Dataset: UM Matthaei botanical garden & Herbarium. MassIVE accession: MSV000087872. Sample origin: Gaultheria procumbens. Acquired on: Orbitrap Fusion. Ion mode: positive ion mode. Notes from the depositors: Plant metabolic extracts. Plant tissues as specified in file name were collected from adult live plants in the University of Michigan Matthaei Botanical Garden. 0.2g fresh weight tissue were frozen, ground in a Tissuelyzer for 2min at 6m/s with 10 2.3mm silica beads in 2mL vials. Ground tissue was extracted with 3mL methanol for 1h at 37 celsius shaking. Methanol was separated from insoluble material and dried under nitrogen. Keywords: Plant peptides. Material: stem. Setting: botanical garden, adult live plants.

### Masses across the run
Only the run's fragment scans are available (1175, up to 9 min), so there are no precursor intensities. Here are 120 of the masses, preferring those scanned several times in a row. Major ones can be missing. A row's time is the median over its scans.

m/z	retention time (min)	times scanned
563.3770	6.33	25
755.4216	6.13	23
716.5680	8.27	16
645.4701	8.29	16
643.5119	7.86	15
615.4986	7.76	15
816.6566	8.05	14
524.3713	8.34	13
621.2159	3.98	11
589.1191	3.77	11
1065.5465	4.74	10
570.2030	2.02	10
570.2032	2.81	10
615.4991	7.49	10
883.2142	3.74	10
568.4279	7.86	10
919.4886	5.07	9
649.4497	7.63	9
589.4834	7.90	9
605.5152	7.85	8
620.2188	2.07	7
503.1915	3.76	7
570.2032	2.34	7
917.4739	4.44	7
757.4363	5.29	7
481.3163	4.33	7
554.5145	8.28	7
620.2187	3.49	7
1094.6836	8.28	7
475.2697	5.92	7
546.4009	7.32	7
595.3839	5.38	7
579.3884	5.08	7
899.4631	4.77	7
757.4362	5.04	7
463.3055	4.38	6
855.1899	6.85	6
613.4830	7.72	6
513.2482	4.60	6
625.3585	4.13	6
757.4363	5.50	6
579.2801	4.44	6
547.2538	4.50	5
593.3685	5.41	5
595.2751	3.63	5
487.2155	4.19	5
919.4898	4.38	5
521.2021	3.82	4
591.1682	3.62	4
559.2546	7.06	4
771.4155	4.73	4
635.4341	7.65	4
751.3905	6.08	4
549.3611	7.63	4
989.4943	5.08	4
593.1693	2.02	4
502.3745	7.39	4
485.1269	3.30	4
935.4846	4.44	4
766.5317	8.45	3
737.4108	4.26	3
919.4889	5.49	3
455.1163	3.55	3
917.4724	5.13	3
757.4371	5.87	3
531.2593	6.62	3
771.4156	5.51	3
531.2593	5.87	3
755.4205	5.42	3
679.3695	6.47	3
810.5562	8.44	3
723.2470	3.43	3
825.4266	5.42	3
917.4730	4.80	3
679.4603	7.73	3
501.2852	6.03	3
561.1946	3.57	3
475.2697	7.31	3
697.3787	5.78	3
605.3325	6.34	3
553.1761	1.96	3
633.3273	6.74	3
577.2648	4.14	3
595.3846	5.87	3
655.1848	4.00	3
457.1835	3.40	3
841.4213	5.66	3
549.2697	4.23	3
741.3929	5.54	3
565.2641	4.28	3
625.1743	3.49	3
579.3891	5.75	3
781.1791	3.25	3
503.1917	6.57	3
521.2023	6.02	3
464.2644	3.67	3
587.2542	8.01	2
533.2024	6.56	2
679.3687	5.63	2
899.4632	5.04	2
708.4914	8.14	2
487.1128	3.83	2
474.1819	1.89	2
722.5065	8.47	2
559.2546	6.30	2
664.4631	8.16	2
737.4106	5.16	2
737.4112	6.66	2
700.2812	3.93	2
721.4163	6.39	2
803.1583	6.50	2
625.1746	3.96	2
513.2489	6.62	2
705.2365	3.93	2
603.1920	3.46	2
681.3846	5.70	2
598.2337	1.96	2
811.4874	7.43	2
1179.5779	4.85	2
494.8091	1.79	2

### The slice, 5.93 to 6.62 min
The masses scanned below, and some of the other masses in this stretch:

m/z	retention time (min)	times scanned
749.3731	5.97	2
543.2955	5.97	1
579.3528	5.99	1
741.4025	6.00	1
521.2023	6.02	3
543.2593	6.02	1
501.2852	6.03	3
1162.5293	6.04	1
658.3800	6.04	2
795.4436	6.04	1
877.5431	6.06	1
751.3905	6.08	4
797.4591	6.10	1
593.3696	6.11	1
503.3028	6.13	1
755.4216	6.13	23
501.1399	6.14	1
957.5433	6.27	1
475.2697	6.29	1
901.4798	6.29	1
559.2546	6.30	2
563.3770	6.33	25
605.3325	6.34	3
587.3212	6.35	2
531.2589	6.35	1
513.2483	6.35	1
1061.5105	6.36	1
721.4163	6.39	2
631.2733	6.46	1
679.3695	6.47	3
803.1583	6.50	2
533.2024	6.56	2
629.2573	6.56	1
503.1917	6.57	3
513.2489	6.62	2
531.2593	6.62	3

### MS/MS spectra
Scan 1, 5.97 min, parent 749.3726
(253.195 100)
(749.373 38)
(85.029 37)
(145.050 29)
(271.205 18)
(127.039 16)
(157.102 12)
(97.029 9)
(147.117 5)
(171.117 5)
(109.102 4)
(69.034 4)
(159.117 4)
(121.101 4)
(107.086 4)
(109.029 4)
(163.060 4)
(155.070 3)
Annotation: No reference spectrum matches. Formula candidates: C39H57O14+ 0.53; C32H62O17P+ 0.24. Top candidate: [M+H]+ of C39H56O14. If C39H57O14+: fragments: 271.205 C19H27O+, 253.195 C19H25+, 171.117 C13H15+, 159.117 C12H15+, 157.102 C12H13+, 147.117 C11H15+, 145.050 C6H9O4+, 127.039 C6H7O3+, 109.102 C8H13+, 97.029 C5H5O2+, 85.029 C4H5O2+, 69.034 C4H5O+.

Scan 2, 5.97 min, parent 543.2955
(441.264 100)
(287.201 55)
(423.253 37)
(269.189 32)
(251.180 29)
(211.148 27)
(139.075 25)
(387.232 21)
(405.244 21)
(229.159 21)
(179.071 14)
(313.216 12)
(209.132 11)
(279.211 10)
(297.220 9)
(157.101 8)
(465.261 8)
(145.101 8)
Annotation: Composition C31H43O8+; not identified further. Confidence 0.95.
Annotated peaks: 441.264 = C27H37O5+; 423.253 = C27H35O4+; 405.244 = C27H33O3+; 313.216 = C21H29O2+; 297.220 = C21H29O+; 287.201 = C19H27O2+; 279.211 = C21H27+; 269.189 = C19H25O+; 251.180 = C19H23+; 229.159 = C16H21O+; 211.148 = C16H19+; 209.132 = C16H17+; 179.071 = C10H11O3+; 157.101 = C12H13+; 145.101 = C11H13+; 139.075 = C8H11O2+

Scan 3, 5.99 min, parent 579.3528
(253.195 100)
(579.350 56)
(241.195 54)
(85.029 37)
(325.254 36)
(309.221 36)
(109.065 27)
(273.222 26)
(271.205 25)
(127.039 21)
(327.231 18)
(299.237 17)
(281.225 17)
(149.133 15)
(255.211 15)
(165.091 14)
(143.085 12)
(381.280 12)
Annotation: Ion formula probably C32H51O9+. Confidence 0.76.
Annotated peaks: 579.350 = C32H51O9+ (precursor); 381.280 = C26H37O2+; 327.231 = C22H31O2+; 325.254 = C23H33O+; 309.221 = C22H29O+; 299.237 = C21H31O+; 281.225 = C21H29+; 273.222 = C19H29O+; 271.205 = C19H27O+; 255.211 = C19H27+; 253.195 = C19H25+; 241.195 = C18H25+; 165.091 = C10H13O2+; 149.133 = C11H17+; 143.085 = C11H11+; 127.039 = C6H7O3+; 109.065 = C7H9O+; 85.029 = C4H5O2+

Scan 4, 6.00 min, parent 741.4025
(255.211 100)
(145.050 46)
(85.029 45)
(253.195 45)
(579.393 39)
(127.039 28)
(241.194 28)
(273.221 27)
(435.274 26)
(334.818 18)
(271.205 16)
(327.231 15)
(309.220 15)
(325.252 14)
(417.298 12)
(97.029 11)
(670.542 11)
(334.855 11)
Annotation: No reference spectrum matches. No formula scored well. Precursor loses C12H20O10 to 417.298. Small ions: 97.029 C5H5O2+, 85.029 C4H5O2+.

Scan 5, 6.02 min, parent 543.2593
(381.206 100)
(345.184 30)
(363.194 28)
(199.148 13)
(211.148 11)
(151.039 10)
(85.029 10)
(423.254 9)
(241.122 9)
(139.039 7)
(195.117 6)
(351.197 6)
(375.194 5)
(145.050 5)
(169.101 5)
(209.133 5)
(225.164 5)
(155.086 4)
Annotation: Composition C30H39O9+; not identified further. Confidence 0.97.
Annotated peaks: 423.254 = C27H35O4+; 381.206 = C24H29O4+; 375.194 = C25H27O3+; 363.194 = C24H27O3+; 351.197 = C23H27O3+; 345.184 = C24H25O2+; 241.122 = C16H17O2+; 225.164 = C17H21+; 211.148 = C16H19+; 209.133 = C16H17+; 199.148 = C15H19+; 195.117 = C15H15+; 169.101 = C13H13+; 155.086 = C12H11+; 151.039 = C8H7O3+; 145.050 = C6H9O4+; 139.039 = C7H7O3+; 85.029 = C4H5O2+

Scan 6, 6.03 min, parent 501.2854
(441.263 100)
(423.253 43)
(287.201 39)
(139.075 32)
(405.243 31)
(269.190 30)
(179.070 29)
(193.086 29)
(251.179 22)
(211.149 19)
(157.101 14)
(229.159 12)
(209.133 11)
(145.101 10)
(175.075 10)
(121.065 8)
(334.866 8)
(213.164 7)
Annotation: Composition C29H41O7+; not identified further. Confidence 0.99.
Annotated peaks: 441.263 = C27H37O5+ loss of C2H4O2; 423.253 = C27H35O4+ loss of C2H6O3; 405.243 = C27H33O3+; 287.201 = C19H27O2+; 269.190 = C19H25O+; 251.179 = C19H23+; 229.159 = C16H21O+; 213.164 = C16H21+; 211.149 = C16H19+; 209.133 = C16H17+; 193.086 = C11H13O3+; 179.070 = C10H11O3+; 175.075 = C11H11O2+; 157.101 = C12H13+; 145.101 = C11H13+; 139.075 = C8H11O2+; 121.065 = C8H9O+

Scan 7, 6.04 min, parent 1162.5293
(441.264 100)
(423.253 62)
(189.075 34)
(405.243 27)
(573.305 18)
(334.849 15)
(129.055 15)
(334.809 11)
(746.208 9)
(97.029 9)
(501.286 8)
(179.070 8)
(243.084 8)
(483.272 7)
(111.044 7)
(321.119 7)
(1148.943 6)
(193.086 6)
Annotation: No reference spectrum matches. No formula scored well. Small ions: 129.055 C6H9O3+, 111.044 C6H7O2+, 97.029 C5H5O2+.

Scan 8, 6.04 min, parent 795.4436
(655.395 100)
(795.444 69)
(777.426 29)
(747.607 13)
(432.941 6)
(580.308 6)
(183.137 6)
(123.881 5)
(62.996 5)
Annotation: Ion formula probably C42H65O14+. What was isolated is the M+2 isotope of that ion.

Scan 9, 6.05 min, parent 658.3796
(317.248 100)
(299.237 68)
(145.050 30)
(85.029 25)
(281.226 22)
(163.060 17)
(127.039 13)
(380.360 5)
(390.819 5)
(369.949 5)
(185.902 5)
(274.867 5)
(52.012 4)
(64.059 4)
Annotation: [M+NH4]+ of C33H52O12; a weak lead is CC(=O)C1CCC2C3CC=C4CC(OC5OC(CO)C(O)C(O)C5OC5OC(CO)C(O)C(O)C5O)CCC4(C)C3CCC12C or something close to it. Confidence 0.51. Likely class: Steroids and steroid derivatives.
Ranked candidates for C33H52O12 [M+NH4]+: CC(=O)C1CCC2C3CC=C4CC(OC5OC(CO)C(O)C(O)C5OC5OC(CO)C(O)C(O)C5O)CCC4(C)C3CCC12C: 0.10; CC(=O)C1CCC2C3CC=C4CC(OC5OC(COC6OC(CO)C(O)C(O)C6O)C(O)C(O)C5O)CCC4(C)C3CCC12C: 0.07; CC(=O)C1CCC2C3CC=C4CC(OC5OC(CO)C(OC6OC(CO)C(O)C(O)C6O)C(O)C5O)CCC4(C)C3CCC12C (in silico): 0.03; none of these: 0.80
Annotated peaks: 317.248 = C21H33O2+; 299.237 = C21H31O+; 281.226 = C21H29+; 163.060 = C6H11O5+; 145.050 = C6H9O4+; 127.039 = C6H7O3+; 85.029 = C4H5O2+

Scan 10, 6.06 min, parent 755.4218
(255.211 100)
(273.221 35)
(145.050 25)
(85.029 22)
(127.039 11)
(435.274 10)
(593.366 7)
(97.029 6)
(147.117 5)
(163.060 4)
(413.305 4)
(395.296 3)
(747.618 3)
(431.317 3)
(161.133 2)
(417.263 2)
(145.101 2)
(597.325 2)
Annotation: Composition C39H63O14+; not identified further. Confidence 1.00. Likely class: Steroids and steroid derivatives.
Annotated peaks: 593.366 = C33H53O9+; 435.274 = C25H39O6+; 273.221 = C19H29O+; 255.211 = C19H27+; 147.117 = C11H15+; 145.050 = C6H9O4+; 127.039 = C6H7O3+; 97.029 = C5H5O2+; 85.029 = C4H5O2+

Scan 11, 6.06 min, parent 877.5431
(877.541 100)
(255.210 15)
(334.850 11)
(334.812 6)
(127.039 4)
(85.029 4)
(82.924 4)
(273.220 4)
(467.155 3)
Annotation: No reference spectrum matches. No formula scored well. Small ions: 127.039 C6H7O3+, 85.029 C4H5O2+.

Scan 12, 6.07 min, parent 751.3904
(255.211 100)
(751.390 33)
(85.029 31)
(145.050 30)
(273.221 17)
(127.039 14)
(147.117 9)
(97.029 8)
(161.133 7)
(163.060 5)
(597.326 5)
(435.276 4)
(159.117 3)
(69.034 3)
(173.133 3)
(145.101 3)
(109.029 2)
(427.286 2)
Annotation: Ion formula probably C39H59O14+. Confidence 0.58.
Annotated peaks: 751.390 = C39H59O14+ (precursor); 597.326 = C31H49O11+; 273.221 = C19H29O+; 255.211 = C19H27+; 163.060 = C6H11O5+; 161.133 = C12H17+; 147.117 = C11H15+; 145.050 = C6H9O4+; 127.039 = C6H7O3+; 97.029 = C5H5O2+; 85.029 = C4H5O2+

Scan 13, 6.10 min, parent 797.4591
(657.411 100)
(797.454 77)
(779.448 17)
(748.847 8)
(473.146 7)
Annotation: Ion formula probably C42H67O14+. What was isolated is the M+2 isotope of that ion.

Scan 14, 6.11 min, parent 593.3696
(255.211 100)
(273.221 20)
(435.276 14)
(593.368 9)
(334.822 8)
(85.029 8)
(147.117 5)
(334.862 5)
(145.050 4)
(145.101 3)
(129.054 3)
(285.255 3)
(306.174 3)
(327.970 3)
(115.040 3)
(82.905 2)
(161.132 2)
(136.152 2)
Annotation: C33H53O9+; most likely C33H52O9 as [M+H]+. No structure assigned. Confidence 0.92.
Ranked candidates for C33H52O9 [M+H]+: CC1CCC2(OC1)OC1CC3C4CCC5CC(OC(=O)C(O)C(O)C(O)C(O)C=O)CCC5(C)C4CCC3(C)C1C2C: 0.17; CC1CCC2(OC1)OC1CC3C4CCC5CC(OC6OC(C(=O)O)C(O)C(O)C6O)CCC5(C)C4CCC3(C)C1C2C (in silico): 0.09; none of these: 0.74
Annotated peaks: 593.368 = C33H53O9+ (precursor); 435.276 = C25H39O6+; 273.221 = C19H29O+; 255.211 = C19H27+; 147.117 = C11H15+; 85.029 = C4H5O2+

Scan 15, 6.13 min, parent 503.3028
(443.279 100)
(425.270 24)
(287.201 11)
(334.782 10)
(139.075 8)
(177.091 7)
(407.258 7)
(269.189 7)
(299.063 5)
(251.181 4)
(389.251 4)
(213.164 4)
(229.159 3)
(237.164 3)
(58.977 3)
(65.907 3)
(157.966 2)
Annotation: Composition C29H43O7+; not identified further. Confidence 0.98.
Annotated peaks: 443.279 = C27H39O5+ loss of C2H4O2; 425.270 = C27H37O4+ loss of C2H6O3; 407.258 = C27H35O3+; 287.201 = C19H27O2+; 269.189 = C19H25O+; 177.091 = C11H13O2+; 139.075 = C8H11O2+

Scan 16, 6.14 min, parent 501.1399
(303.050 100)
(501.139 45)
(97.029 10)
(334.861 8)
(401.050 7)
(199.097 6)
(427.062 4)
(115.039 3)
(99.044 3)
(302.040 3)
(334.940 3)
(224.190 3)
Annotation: Ion formula probably C25H25O11+. Confidence 0.53.
Annotated peaks: 501.139 = C25H25O11+ (precursor); 401.050 = C19H13O10+; 303.050 = C15H11O7+; 199.097 = C10H15O4+; 97.029 = C5H5O2+

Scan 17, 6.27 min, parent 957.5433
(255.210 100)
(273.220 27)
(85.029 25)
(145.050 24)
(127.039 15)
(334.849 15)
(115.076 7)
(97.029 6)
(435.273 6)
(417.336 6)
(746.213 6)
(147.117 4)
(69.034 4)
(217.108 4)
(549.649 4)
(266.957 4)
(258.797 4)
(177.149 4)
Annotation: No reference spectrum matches. No formula scored well. Small ions: 127.039 C6H7O3+, 115.076 C6H11O2+, 97.029 C5H5O2+, 85.029 C4H5O2+.

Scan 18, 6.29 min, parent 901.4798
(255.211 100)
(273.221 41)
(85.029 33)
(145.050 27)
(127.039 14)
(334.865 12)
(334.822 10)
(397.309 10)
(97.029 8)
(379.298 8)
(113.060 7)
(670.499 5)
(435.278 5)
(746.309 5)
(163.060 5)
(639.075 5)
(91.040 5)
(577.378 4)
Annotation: Composition C45H73O18+; not identified further. Confidence 1.00. Likely class: Steroids and steroid derivatives.
Annotated peaks: 397.309 = C27H41O2+; 379.298 = C27H39O+; 273.221 = C19H29O+; 255.211 = C19H27+; 163.060 = C6H11O5+; 145.050 = C6H9O4+; 127.039 = C6H7O3+; 113.060 = C6H9O2+; 97.029 = C5H5O2+; 91.040 = C3H7O3+; 85.029 = C4H5O2+

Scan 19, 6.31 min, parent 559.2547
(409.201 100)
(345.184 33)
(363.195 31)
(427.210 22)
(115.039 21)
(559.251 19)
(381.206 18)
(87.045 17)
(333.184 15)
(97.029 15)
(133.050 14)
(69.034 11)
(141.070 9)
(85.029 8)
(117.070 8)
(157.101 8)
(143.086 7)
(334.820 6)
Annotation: Ion formula probably C30H39O10+. Confidence 0.89.
Annotated peaks: 559.251 = C30H39O10+ (precursor); 427.210 = C25H31O6+; 409.201 = C25H29O5+; 381.206 = C24H29O4+; 363.195 = C24H27O3+; 345.184 = C24H25O2+; 333.184 = C23H25O2+; 157.101 = C12H13+; 143.086 = C11H11+; 141.070 = C11H9+; 133.050 = C5H9O4+; 117.070 = C9H9+; 115.039 = C5H7O3+; 97.029 = C5H5O2+; 87.045 = C4H7O2+; 85.029 = C4H5O2+; 69.034 = C4H5O+

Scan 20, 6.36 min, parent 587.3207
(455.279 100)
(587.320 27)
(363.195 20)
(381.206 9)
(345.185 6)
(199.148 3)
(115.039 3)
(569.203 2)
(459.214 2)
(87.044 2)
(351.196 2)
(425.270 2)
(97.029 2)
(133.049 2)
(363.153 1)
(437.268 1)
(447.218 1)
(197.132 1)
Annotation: Ion formula probably C33H47O9+. Confidence 0.67.
Annotated peaks: 587.320 = C33H47O9+ (precursor); 455.279 = C28H39O5+; 381.206 = C24H29O4+; 363.195 = C24H27O3+

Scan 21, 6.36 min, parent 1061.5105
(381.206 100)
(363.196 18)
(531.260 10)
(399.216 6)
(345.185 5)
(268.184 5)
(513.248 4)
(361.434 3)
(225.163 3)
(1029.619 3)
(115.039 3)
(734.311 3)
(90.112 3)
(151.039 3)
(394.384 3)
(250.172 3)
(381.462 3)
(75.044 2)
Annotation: Composition C58H77O18+; not identified further. Confidence 0.97. Likely class: Steroids and steroid derivatives.
Annotated peaks: 399.216 = C24H31O5+; 381.206 = C24H29O4+; 363.196 = C24H27O3+; 345.185 = C24H25O2+

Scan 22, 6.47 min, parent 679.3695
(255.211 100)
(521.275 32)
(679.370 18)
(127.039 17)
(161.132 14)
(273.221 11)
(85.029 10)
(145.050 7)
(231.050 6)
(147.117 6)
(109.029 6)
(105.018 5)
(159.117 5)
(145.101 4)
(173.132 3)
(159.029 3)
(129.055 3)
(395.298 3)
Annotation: Composition C36H55O12+; not identified further. Confidence 0.93. Likely class: Steroids and steroid derivatives.
Annotated peaks: 679.370 = C36H55O12+ (precursor); 521.275 = C28H41O9+; 273.221 = C19H29O+; 255.211 = C19H27+; 231.050 = C9H11O7+; 161.132 = C12H17+; 159.117 = C12H15+; 147.117 = C11H15+; 145.050 = C6H9O4+; 127.039 = C6H7O3+; 109.029 = C6H5O2+; 105.018 = C3H5O4+; 85.029 = C4H5O2+

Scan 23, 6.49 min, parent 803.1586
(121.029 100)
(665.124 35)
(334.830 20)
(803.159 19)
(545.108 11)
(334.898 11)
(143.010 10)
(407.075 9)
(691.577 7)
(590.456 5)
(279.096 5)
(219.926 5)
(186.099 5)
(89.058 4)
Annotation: C41H32NaO16+; most likely C41H32O16 as [M+Na]+. No structure assigned. Confidence 0.96.
Ranked candidates for C41H32O16 [M+Na]+: O=C(OCC1OC(OC(=O)c2ccc(O)cc2)C(OC(=O)c2ccc(O)cc2)C(OC(=O)c2ccc(O)cc2)C1OC(=O)c1ccc(O)cc1)c1ccc(O)cc1: 0.48; O=C(OCC1OC(OC(=O)c2ccccc2O)C(OC(=O)c2ccccc2O)C(OC(=O)c2ccccc2O)C1OC(=O)c1ccccc1O)c1ccccc1O: 0.09; O=C(OCC1OC(OC(=O)c2cccc(O)c2)C(OC(=O)c2cccc(O)c2)C(OC(=O)c2cccc(O)c2)C1OC(=O)c1cccc(O)c1)c1cccc(O)c1: 0.05; none of these: 0.38
Annotated peaks: 803.159 = C41H32NaO16+ (precursor); 665.124 = C34H26NaO13+; 143.010 = C7H4NaO2+; 121.029 = C7H5O2+

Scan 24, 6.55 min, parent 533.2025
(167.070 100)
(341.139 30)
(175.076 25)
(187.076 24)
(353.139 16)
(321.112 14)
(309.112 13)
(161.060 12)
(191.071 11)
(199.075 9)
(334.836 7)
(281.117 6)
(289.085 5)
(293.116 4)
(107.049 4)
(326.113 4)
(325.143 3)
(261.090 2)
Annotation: [M+H-H2O]+ of C27H34O12; a weak lead is COc1cc(C2Oc3c(OC)cc(C=CCO)cc3C2COC2OC(CO)C(O)C(O)C2O)cc(OC)c1O or something close to it. Confidence 0.51. Likely class: 2-arylbenzofuran flavonoids.
Annotated peaks: 353.139 = C21H21O5+; 341.139 = C20H21O5+; 321.112 = C20H17O4+; 309.112 = C19H17O4+; 289.085 = C19H13O3+; 281.117 = C18H17O3+; 199.075 = C13H11O2+; 191.071 = C11H11O3+; 187.076 = C12H11O2+; 175.076 = C11H11O2+; 167.070 = C9H11O3+; 161.060 = C10H9O2+

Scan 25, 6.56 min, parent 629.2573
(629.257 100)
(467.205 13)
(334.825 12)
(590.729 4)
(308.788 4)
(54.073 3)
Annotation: Composition C31H42NaO12+; not identified further.

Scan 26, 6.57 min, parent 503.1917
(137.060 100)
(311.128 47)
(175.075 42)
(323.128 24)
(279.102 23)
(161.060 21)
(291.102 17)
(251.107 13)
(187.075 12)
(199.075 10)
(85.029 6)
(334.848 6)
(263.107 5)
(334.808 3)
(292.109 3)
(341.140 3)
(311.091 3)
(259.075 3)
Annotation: Composition C26H31O10+; not identified further. Confidence 1.00.
Annotated peaks: 323.128 = C20H19O4+; 311.128 = C19H19O4+; 291.102 = C19H15O3+; 279.102 = C18H15O3+; 263.107 = C18H15O2+; 251.107 = C17H15O2+; 199.075 = C13H11O2+; 187.075 = C12H11O2+; 175.075 = C11H11O2+; 161.060 = C10H9O2+; 137.060 = C8H9O2+; 85.029 = C4H5O2+

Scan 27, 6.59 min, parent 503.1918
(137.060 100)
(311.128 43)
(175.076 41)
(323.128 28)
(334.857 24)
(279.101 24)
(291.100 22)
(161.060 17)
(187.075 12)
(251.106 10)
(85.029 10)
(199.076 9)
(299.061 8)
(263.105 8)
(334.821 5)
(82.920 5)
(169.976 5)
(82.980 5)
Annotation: Composition C26H31O10+; not identified further. Confidence 1.00.
Annotated peaks: 323.128 = C20H19O4+; 311.128 = C19H19O4+; 291.100 = C19H15O3+; 279.101 = C18H15O3+; 263.105 = C18H15O2+; 251.106 = C17H15O2+; 199.076 = C13H11O2+; 187.075 = C12H11O2+; 175.076 = C11H11O2+; 161.060 = C10H9O2+; 137.060 = C8H9O2+; 85.029 = C4H5O2+

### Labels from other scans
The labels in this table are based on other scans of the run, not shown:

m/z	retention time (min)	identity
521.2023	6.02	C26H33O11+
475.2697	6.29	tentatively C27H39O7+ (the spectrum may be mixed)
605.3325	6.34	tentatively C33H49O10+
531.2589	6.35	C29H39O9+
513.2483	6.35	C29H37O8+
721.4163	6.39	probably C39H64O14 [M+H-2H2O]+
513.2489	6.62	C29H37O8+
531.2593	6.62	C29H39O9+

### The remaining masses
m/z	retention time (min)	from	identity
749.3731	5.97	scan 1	unassigned
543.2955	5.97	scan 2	C31H43O8+
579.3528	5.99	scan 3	tentatively C32H51O9+
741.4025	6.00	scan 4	unassigned
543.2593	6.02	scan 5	C30H39O9+
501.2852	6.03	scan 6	C29H41O7+
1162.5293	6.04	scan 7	unassigned
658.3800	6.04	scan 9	tentatively CC(=O)C1CCC2C3CC=C4CC(OC5OC(CO)C(O)C(O)C5OC5OC(CO)C(O)C(O)C5O)CCC4(C)C3CCC12C or an isomer, C33H52O12 [M+NH4]+
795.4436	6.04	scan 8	perhaps an isotope peak of C42H65O14+
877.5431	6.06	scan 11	unassigned
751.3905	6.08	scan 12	tentatively C39H59O14+
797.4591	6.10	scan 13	perhaps an isotope peak of C42H67O14+
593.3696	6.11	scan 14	probably C33H52O9 [M+H]+
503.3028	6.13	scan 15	C29H43O7+
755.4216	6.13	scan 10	C39H63O14+
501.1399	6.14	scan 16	tentatively C25H25O11+
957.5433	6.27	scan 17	unassigned
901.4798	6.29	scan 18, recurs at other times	C45H73O18+ (perhaps background, or a peak's tail)
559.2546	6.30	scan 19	tentatively C30H39O10+
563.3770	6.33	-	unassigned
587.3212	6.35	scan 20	tentatively C33H47O9+
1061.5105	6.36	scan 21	C58H77O18+
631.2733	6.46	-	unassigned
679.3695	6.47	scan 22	C36H55O12+
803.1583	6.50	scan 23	probably C41H32O16 [M+Na]+
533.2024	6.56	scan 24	tentatively COc1cc(C2Oc3c(OC)cc(C=CCO)cc3C2COC2OC(CO)C(O)C(O)C2O)cc(OC)c1O or an isomer, C27H34O12 [M+H-H2O]+
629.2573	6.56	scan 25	probably C31H42NaO12+
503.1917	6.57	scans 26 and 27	C26H31O10+